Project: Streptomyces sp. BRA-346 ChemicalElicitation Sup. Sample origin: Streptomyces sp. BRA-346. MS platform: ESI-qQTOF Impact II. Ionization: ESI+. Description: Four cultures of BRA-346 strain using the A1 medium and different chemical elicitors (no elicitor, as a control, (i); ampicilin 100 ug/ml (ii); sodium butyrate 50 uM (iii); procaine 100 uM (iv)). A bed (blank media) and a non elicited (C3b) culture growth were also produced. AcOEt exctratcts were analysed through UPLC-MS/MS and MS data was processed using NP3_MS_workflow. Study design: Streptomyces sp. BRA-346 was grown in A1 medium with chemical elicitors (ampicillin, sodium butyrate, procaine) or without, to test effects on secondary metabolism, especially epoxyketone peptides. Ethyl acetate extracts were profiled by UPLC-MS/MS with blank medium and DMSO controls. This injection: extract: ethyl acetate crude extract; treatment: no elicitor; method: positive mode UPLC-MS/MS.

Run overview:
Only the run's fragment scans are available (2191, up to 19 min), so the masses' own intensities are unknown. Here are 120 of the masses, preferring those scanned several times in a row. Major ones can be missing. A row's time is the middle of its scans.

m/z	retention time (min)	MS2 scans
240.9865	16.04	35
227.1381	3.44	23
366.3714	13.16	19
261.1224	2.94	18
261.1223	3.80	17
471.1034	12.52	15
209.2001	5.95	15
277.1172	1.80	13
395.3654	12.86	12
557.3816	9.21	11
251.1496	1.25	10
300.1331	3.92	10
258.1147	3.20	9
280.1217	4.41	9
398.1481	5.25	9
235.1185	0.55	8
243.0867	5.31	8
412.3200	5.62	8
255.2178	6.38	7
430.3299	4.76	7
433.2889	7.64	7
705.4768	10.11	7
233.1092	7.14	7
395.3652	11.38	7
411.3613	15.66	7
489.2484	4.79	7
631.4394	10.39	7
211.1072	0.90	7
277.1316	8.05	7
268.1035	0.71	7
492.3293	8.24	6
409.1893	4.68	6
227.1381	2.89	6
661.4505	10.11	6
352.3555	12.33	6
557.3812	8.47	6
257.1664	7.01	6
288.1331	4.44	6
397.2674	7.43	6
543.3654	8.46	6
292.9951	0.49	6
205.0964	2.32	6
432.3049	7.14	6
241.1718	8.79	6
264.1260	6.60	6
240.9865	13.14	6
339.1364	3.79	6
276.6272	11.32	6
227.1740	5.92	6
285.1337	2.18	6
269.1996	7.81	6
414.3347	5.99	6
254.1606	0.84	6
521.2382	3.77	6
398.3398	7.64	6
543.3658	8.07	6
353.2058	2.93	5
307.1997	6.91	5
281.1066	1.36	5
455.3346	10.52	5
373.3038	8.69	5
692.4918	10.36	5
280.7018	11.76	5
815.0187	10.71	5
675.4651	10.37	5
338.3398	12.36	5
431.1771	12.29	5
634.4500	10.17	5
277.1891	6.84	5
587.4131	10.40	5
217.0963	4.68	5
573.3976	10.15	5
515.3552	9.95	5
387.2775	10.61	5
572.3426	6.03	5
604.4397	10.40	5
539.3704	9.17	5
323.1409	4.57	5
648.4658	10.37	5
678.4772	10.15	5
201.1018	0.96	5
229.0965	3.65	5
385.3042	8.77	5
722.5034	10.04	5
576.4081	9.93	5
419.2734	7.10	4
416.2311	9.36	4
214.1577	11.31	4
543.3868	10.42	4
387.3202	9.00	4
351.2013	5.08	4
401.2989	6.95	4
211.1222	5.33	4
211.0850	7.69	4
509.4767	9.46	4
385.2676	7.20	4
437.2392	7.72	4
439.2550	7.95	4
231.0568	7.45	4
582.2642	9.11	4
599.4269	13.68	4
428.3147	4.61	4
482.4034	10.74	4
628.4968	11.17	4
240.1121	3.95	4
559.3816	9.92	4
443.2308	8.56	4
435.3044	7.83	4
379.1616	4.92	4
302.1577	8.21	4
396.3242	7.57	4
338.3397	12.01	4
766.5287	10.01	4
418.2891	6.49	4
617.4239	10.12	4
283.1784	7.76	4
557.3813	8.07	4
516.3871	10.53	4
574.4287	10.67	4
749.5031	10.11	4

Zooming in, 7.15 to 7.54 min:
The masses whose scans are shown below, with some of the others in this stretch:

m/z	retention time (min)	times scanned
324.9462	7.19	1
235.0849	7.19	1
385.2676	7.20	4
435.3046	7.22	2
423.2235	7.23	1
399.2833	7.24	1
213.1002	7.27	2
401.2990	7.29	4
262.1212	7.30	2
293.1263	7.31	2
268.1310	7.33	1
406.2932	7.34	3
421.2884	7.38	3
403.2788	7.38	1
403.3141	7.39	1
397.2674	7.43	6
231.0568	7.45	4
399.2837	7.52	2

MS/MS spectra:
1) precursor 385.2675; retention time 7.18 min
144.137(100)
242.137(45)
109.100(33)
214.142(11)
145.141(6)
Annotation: C20H37N2O5+; most likely C20H36N2O5 as [M+H]+. No structure assigned. Estimated probability 0.97.
Peaks:
242.137 = C12H20NO4+
214.142 = C11H20NO3+
144.137 = C8H18NO+
109.100 = C8H13+

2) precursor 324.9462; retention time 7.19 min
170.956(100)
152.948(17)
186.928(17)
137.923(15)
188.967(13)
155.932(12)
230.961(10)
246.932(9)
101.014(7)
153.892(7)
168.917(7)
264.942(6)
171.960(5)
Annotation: Reads as inorganic or metal-containing ion. Estimated probability 0.80.

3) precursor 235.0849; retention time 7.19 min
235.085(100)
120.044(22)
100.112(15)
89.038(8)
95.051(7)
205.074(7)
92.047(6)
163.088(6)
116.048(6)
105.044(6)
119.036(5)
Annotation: Neutral losses: CH2O to 205.074. Fragments with one fitting formula: 105.044 C6H5N2+, 100.112 C6H14N+, 89.038 C7H5+.

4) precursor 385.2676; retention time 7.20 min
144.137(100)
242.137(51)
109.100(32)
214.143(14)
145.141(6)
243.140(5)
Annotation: C20H37N2O5+; most likely C20H36N2O5 as [M+H]+. No structure assigned. Estimated probability 0.97.
Peaks:
242.137 = C12H20NO4+
214.143 = C11H20NO3+
144.137 = C8H18NO+
109.100 = C8H13+

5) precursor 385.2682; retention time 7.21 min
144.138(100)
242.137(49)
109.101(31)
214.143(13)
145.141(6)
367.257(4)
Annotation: C20H37N2O5+; most likely C20H36N2O5 as [M+H]+. No structure assigned. Estimated probability 0.97.
Peaks:
367.257 = C20H35N2O4+ (H2O lost)
242.137 = C12H20NO4+
214.143 = C11H20NO3+
144.138 = C8H18NO+
109.101 = C8H13+

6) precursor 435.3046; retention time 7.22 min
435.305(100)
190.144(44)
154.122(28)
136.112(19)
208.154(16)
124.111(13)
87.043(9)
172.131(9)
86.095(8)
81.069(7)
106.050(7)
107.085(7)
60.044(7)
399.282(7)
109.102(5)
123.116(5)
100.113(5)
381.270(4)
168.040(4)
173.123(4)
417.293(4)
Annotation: Ranked ion formulas (unconfirmed): C21H43N2O7+, score 0.59. If right, neutral C21H42N2O7, [M+H]+. Assuming C21H43N2O7+: assigned product ions: 417.293 C21H41N2O6+, 399.282 C21H39N2O5+, 208.154 C9H22NO4+, 190.144 C9H20NO3+, 154.122 C9H16NO+, 136.112 C9H14N+, 124.111 C8H14N+, 123.116 C9H15+, 107.085 C8H11+, 106.050 C3H8NO3+, 87.043 C4H7O2+, 86.095 C5H12N+, 81.069 C6H9+, 60.044 C2H6NO+.

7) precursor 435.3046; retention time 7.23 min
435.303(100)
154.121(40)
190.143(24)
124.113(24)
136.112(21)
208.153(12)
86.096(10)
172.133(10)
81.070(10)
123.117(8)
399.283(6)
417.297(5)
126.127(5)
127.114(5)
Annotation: Neutral losses: 2 H2O to 399.283. Fragments with one fitting formula: 172.133 C9H18NO2+, 136.112 C9H14N+, 126.127 C8H16N+, 123.117 C9H15+, 86.096 C5H12N+, 81.070 C6H9+.

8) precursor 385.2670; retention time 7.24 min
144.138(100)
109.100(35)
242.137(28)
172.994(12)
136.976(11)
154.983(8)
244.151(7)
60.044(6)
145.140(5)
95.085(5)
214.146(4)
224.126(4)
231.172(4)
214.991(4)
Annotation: C20H37N2O5+; most likely C20H36N2O5 as [M+H]+. No structure assigned. Estimated probability 0.95.
Peaks:
242.137 = C12H20NO4+
144.138 = C8H18NO+
109.100 = C8H13+
95.085 = C7H11+
60.044 = C2H6NO+

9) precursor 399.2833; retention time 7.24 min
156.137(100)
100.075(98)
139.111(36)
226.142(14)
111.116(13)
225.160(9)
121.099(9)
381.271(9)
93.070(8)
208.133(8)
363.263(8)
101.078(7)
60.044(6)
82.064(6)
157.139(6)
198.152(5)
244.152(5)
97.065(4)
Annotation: The ion is C21H39N2O5+. Estimated probability 0.97.
Peaks:
381.271 = C21H37N2O4+ (H2O lost)
363.263 = C21H35N2O3+ (2 H2O lost)
244.152 = C12H22NO4+
226.142 = C12H20NO3+
225.160 = C12H21N2O2+
208.133 = C12H18NO2+
156.137 = C9H18NO+
139.111 = C9H15O+
111.116 = C8H15+
100.075 = C5H10NO+
97.065 = C6H9O+
93.070 = C7H9+
82.064 = C5H8N+
60.044 = C2H6NO+

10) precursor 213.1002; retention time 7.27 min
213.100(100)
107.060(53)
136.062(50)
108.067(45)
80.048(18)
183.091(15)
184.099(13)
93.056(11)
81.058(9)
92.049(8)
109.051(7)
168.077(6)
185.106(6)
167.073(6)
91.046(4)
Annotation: [M+H]+ of C13H12N2O, probably N-(4-anilinophenyl)formamide, O=CNc1ccc(Nc2ccccc2)cc1. Estimated probability 0.74. Class: Benzene and substituted derivatives.
Peaks:
213.100 = C13H13N2O+ precursor
185.106 = C12H13N2+ (CO lost)
184.099 = C12H12N2+•
183.091 = C12H11N2+ (CH2O lost)
167.073 = C12H9N+•
136.062 = C7H8N2O+•
109.051 = C6H7NO+•
108.067 = C6H8N2+•
107.060 = C6H7N2+
92.049 = C6H6N+ (piece *Nc1ccccc1)
80.048 = C5H6N+
Structure candidates for C13H12N2O [M+H]+, most likely first:
N-(4-anilinophenyl)formamide, O=CNc1ccc(Nc2ccccc2)cc1: 0.74
none of these: 0.26

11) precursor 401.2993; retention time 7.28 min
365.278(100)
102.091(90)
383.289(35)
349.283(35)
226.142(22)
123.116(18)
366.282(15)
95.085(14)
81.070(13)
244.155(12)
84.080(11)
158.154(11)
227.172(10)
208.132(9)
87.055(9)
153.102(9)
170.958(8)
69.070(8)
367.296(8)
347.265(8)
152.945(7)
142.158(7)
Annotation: C21H41N2O5+; most likely C21H40N2O5 as [M+H]+. No structure assigned. Estimated probability 0.77.
Peaks:
383.289 = C21H39N2O4+ (H2O lost)
365.278 = C21H37N2O3+ (2 H2O lost)
244.155 = C12H22NO4+
226.142 = C12H20NO3+
208.132 = C12H18NO2+
158.154 = C9H20NO+
153.102 = C8H13N2O+
142.158 = C9H20N+
123.116 = C9H15+
102.091 = C5H12NO+
95.085 = C7H11+
87.055 = C3H7N2O+
84.080 = C5H10N+
81.070 = C6H9+
69.070 = C5H9+

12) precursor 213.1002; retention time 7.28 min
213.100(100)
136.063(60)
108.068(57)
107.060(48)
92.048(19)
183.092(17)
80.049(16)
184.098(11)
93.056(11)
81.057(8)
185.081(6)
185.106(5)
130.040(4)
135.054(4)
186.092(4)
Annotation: [M+H]+ of C13H12N2O, probably N-(4-anilinophenyl)formamide, O=CNc1ccc(Nc2ccccc2)cc1. Estimated probability 0.74. Class: Benzene and substituted derivatives.
Peaks:
213.100 = C13H13N2O+ precursor
185.106 = C12H13N2+ (CO lost)
184.098 = C12H12N2+•
136.063 = C7H8N2O+•
135.054 = C7H7N2O+ (piece *Nc1ccc(NC=O)cc1)
108.068 = C6H8N2+•
107.060 = C6H7N2+
92.048 = C6H6N+ (piece *Nc1ccccc1)
80.049 = C5H6N+
Structure candidates for C13H12N2O [M+H]+, most likely first:
N-(4-anilinophenyl)formamide, O=CNc1ccc(Nc2ccccc2)cc1: 0.74
none of these: 0.26

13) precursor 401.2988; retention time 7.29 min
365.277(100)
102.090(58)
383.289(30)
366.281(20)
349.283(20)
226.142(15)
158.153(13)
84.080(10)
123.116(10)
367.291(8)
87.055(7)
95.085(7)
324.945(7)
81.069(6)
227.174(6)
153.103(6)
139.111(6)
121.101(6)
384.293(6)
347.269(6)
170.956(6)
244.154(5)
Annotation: C21H41N2O5+; most likely C21H40N2O5 as [M+H]+. No structure assigned. Estimated probability 0.78.
Peaks:
383.289 = C21H39N2O4+ (H2O lost)
365.277 = C21H37N2O3+ (2 H2O lost)
347.269 = C21H35N2O2+ (3 H2O lost)
244.154 = C12H22NO4+
227.174 = C12H23N2O2+
226.142 = C12H20NO3+
158.153 = C9H20NO+
139.111 = C9H15O+
123.116 = C9H15+
121.101 = C9H13+
102.090 = C5H12NO+
95.085 = C7H11+
87.055 = C3H7N2O+
84.080 = C5H10N+
81.069 = C6H9+

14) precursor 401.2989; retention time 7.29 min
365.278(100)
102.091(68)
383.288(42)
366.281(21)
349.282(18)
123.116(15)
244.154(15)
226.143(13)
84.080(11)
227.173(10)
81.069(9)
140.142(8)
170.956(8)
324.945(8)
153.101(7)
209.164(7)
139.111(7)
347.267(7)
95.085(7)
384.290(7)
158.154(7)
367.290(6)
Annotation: C21H41N2O5+; most likely C21H40N2O5 as [M+H]+. No structure assigned. Estimated probability 0.78.
Peaks:
383.288 = C21H39N2O4+ (H2O lost)
365.278 = C21H37N2O3+ (2 H2O lost)
347.267 = C21H35N2O2+ (3 H2O lost)
244.154 = C12H22NO4+
226.143 = C12H20NO3+
209.164 = C12H21N2O+
158.154 = C9H20NO+
153.101 = C8H13N2O+
139.111 = C9H15O+
123.116 = C9H15+
102.091 = C5H12NO+
95.085 = C7H11+
84.080 = C5H10N+
81.069 = C6H9+

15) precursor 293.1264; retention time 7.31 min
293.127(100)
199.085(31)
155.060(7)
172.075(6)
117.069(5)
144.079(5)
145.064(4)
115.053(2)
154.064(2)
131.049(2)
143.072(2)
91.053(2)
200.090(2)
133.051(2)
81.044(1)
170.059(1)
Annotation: C18H17N2O2+; most likely C18H16N2O2 as [M+H]+. No structure assigned. Estimated probability 1.00.
Peaks:
293.127 = C18H17N2O2+ precursor
199.085 = C12H11N2O+ (C6H6O lost)
172.075 = C11H10NO+
170.059 = C11H8NO+
155.060 = C10H7N2+
154.064 = C11H8N+
145.064 = C10H9O+
144.079 = C10H10N+
131.049 = C9H7O+
117.069 = C9H9+
115.053 = C9H7+
91.053 = C7H7+
81.044 = C4H5N2+
Structure candidates for C18H16N2O2 [M+H]+, most likely first:
4-({5-[(4-hydroxyphenyl)methyl]pyrazin-2-yl}methyl)phenol, Oc1ccc(Cc2cnc(Cc3ccc(O)cc3)cn2)cc1: 0.53
Lentzeacin C, Oc1ccc(Cc2cncc(Cc3ccc(O)cc3)n2)cc1: 0.04
none of these: 0.43

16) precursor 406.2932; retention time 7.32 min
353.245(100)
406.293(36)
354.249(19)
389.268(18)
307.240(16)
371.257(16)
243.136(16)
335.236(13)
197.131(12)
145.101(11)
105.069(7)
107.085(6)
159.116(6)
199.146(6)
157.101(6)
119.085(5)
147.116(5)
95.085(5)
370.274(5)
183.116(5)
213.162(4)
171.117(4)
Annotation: The ion is C24H40NO4+. Estimated probability 0.99.
Peaks:
406.293 = C24H40NO4+ precursor
389.268 = C24H37O4+ (NH3 lost)
371.257 = C24H35O3+ (H2O + NH3 lost)
370.274 = C24H36NO2+ (2 H2O lost)
353.245 = C24H33O2+ (2 H2O + NH3 lost)
335.236 = C24H31O+
307.240 = C23H31+
213.162 = C16H21+
199.146 = C15H19+
197.131 = C15H17+
183.116 = C14H15+
171.117 = C13H15+
159.116 = C12H15+
157.101 = C12H13+
147.116 = C11H15+
145.101 = C11H13+
119.085 = C9H11+
107.085 = C8H11+
105.069 = C8H9+
95.085 = C7H11+

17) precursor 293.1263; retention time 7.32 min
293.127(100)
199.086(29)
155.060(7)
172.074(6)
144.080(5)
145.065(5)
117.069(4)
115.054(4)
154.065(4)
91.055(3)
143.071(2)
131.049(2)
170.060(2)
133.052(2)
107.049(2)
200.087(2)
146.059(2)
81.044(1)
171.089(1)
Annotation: C18H17N2O2+; most likely C18H16N2O2 as [M+H]+. No structure assigned. Estimated probability 0.99.
Peaks:
293.127 = C18H17N2O2+ precursor
199.086 = C12H11N2O+ (C6H6O lost)
172.074 = C11H10NO+
170.060 = C11H8NO+
155.060 = C10H7N2+
154.065 = C11H8N+
146.059 = C9H8NO+
145.065 = C10H9O+
144.080 = C10H10N+
131.049 = C9H7O+
117.069 = C9H9+
115.054 = C9H7+
107.049 = C7H7O+
91.055 = C7H7+
81.044 = C4H5N2+
Structure candidates for C18H16N2O2 [M+H]+, most likely first:
4-({5-[(4-hydroxyphenyl)methyl]pyrazin-2-yl}methyl)phenol, Oc1ccc(Cc2cnc(Cc3ccc(O)cc3)cn2)cc1: 0.53
Lentzeacin C, Oc1ccc(Cc2cncc(Cc3ccc(O)cc3)n2)cc1: 0.04
none of these: 0.43

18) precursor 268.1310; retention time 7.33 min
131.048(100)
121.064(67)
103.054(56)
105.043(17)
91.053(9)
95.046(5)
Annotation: The ion is C17H18NO2+. Estimated probability 1.00.
Peaks:
131.048 = C9H7O+
121.064 = C8H9O+
103.054 = C8H7+

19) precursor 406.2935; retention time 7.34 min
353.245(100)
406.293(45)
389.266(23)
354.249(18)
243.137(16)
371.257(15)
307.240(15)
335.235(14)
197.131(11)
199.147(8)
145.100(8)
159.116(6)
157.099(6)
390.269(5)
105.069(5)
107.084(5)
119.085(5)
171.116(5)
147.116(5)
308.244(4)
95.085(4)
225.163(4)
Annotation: The ion is C24H40NO4+. Estimated probability 0.99.
Peaks:
406.293 = C24H40NO4+ precursor
389.266 = C24H37O4+ (NH3 lost)
371.257 = C24H35O3+ (H2O + NH3 lost)
353.245 = C24H33O2+ (2 H2O + NH3 lost)
335.235 = C24H31O+
307.240 = C23H31+
199.147 = C15H19+
197.131 = C15H17+
171.116 = C13H15+
159.116 = C12H15+
157.099 = C12H13+
147.116 = C11H15+
145.100 = C11H13+
119.085 = C9H11+
107.084 = C8H11+
105.069 = C8H9+
95.085 = C7H11+

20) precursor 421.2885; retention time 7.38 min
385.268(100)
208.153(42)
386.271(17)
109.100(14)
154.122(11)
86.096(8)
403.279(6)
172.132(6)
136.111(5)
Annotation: C20H41N2O7+; most likely C20H40N2O7 as [M+H]+. No structure assigned. Estimated probability 0.91.
Peaks:
403.279 = C20H39N2O6+ (H2O lost)
385.268 = C20H37N2O5+ (2 H2O lost)
208.153 = C9H22NO4+
172.132 = C9H18NO2+
154.122 = C9H16NO+
136.111 = C9H14N+
109.100 = C8H13+
86.096 = C5H12N+

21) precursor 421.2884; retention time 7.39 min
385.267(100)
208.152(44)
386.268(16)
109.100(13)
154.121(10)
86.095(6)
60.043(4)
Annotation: C20H41N2O7+; most likely C20H40N2O7 as [M+H]+. No structure assigned. Estimated probability 0.91.
Peaks:
385.267 = C20H37N2O5+ (2 H2O lost)
208.152 = C9H22NO4+
154.121 = C9H16NO+
109.100 = C8H13+
86.095 = C5H12N+
60.043 = C2H6NO+

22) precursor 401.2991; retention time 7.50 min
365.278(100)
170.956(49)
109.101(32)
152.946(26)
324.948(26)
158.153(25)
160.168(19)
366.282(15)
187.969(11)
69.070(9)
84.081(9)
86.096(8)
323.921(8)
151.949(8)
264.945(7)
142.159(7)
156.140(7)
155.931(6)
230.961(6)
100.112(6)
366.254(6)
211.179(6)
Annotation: Neutral losses: 2 H2O to 365.278. Fragments with one fitting formula: 160.168 C9H22NO+, 142.159 C9H20N+, 109.101 C8H13+, 100.112 C6H14N+, 86.096 C5H12N+, 84.081 C5H10N+, 69.070 C5H9+.

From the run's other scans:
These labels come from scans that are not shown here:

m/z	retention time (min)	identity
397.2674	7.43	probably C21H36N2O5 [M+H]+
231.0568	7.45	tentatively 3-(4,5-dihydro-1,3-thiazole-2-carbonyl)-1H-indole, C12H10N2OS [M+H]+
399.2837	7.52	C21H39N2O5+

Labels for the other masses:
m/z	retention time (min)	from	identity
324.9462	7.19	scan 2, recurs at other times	probably an inorganic or metal-containing ion (perhaps background, or a peak's tail)
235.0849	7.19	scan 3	unknown
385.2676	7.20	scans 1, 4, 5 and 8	probably C20H36N2O5 [M+H]+
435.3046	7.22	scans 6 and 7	unknown
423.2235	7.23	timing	probably [M+K]+ of the molecule that gives 385.2676 (C20H36N2O5)
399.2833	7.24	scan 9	C21H39N2O5+
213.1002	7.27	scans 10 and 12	likely N-(4-anilinophenyl)formamide, C13H12N2O [M+H]+, usually a lab contaminant
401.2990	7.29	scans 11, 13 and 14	probably C21H40N2O5 [M+H]+
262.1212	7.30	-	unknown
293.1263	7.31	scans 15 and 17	probably C18H16N2O2 [M+H]+
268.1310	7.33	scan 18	C17H18NO2+
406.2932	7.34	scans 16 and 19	C24H40NO4+
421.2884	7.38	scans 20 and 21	probably C20H40N2O7 [M+H]+
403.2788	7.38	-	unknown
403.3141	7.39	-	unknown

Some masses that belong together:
- At 7.20 min, 2 masses probably come from one molecule, C20H36N2O5: 385.2676 [M+H]+ and 423.2235 [M+K]+.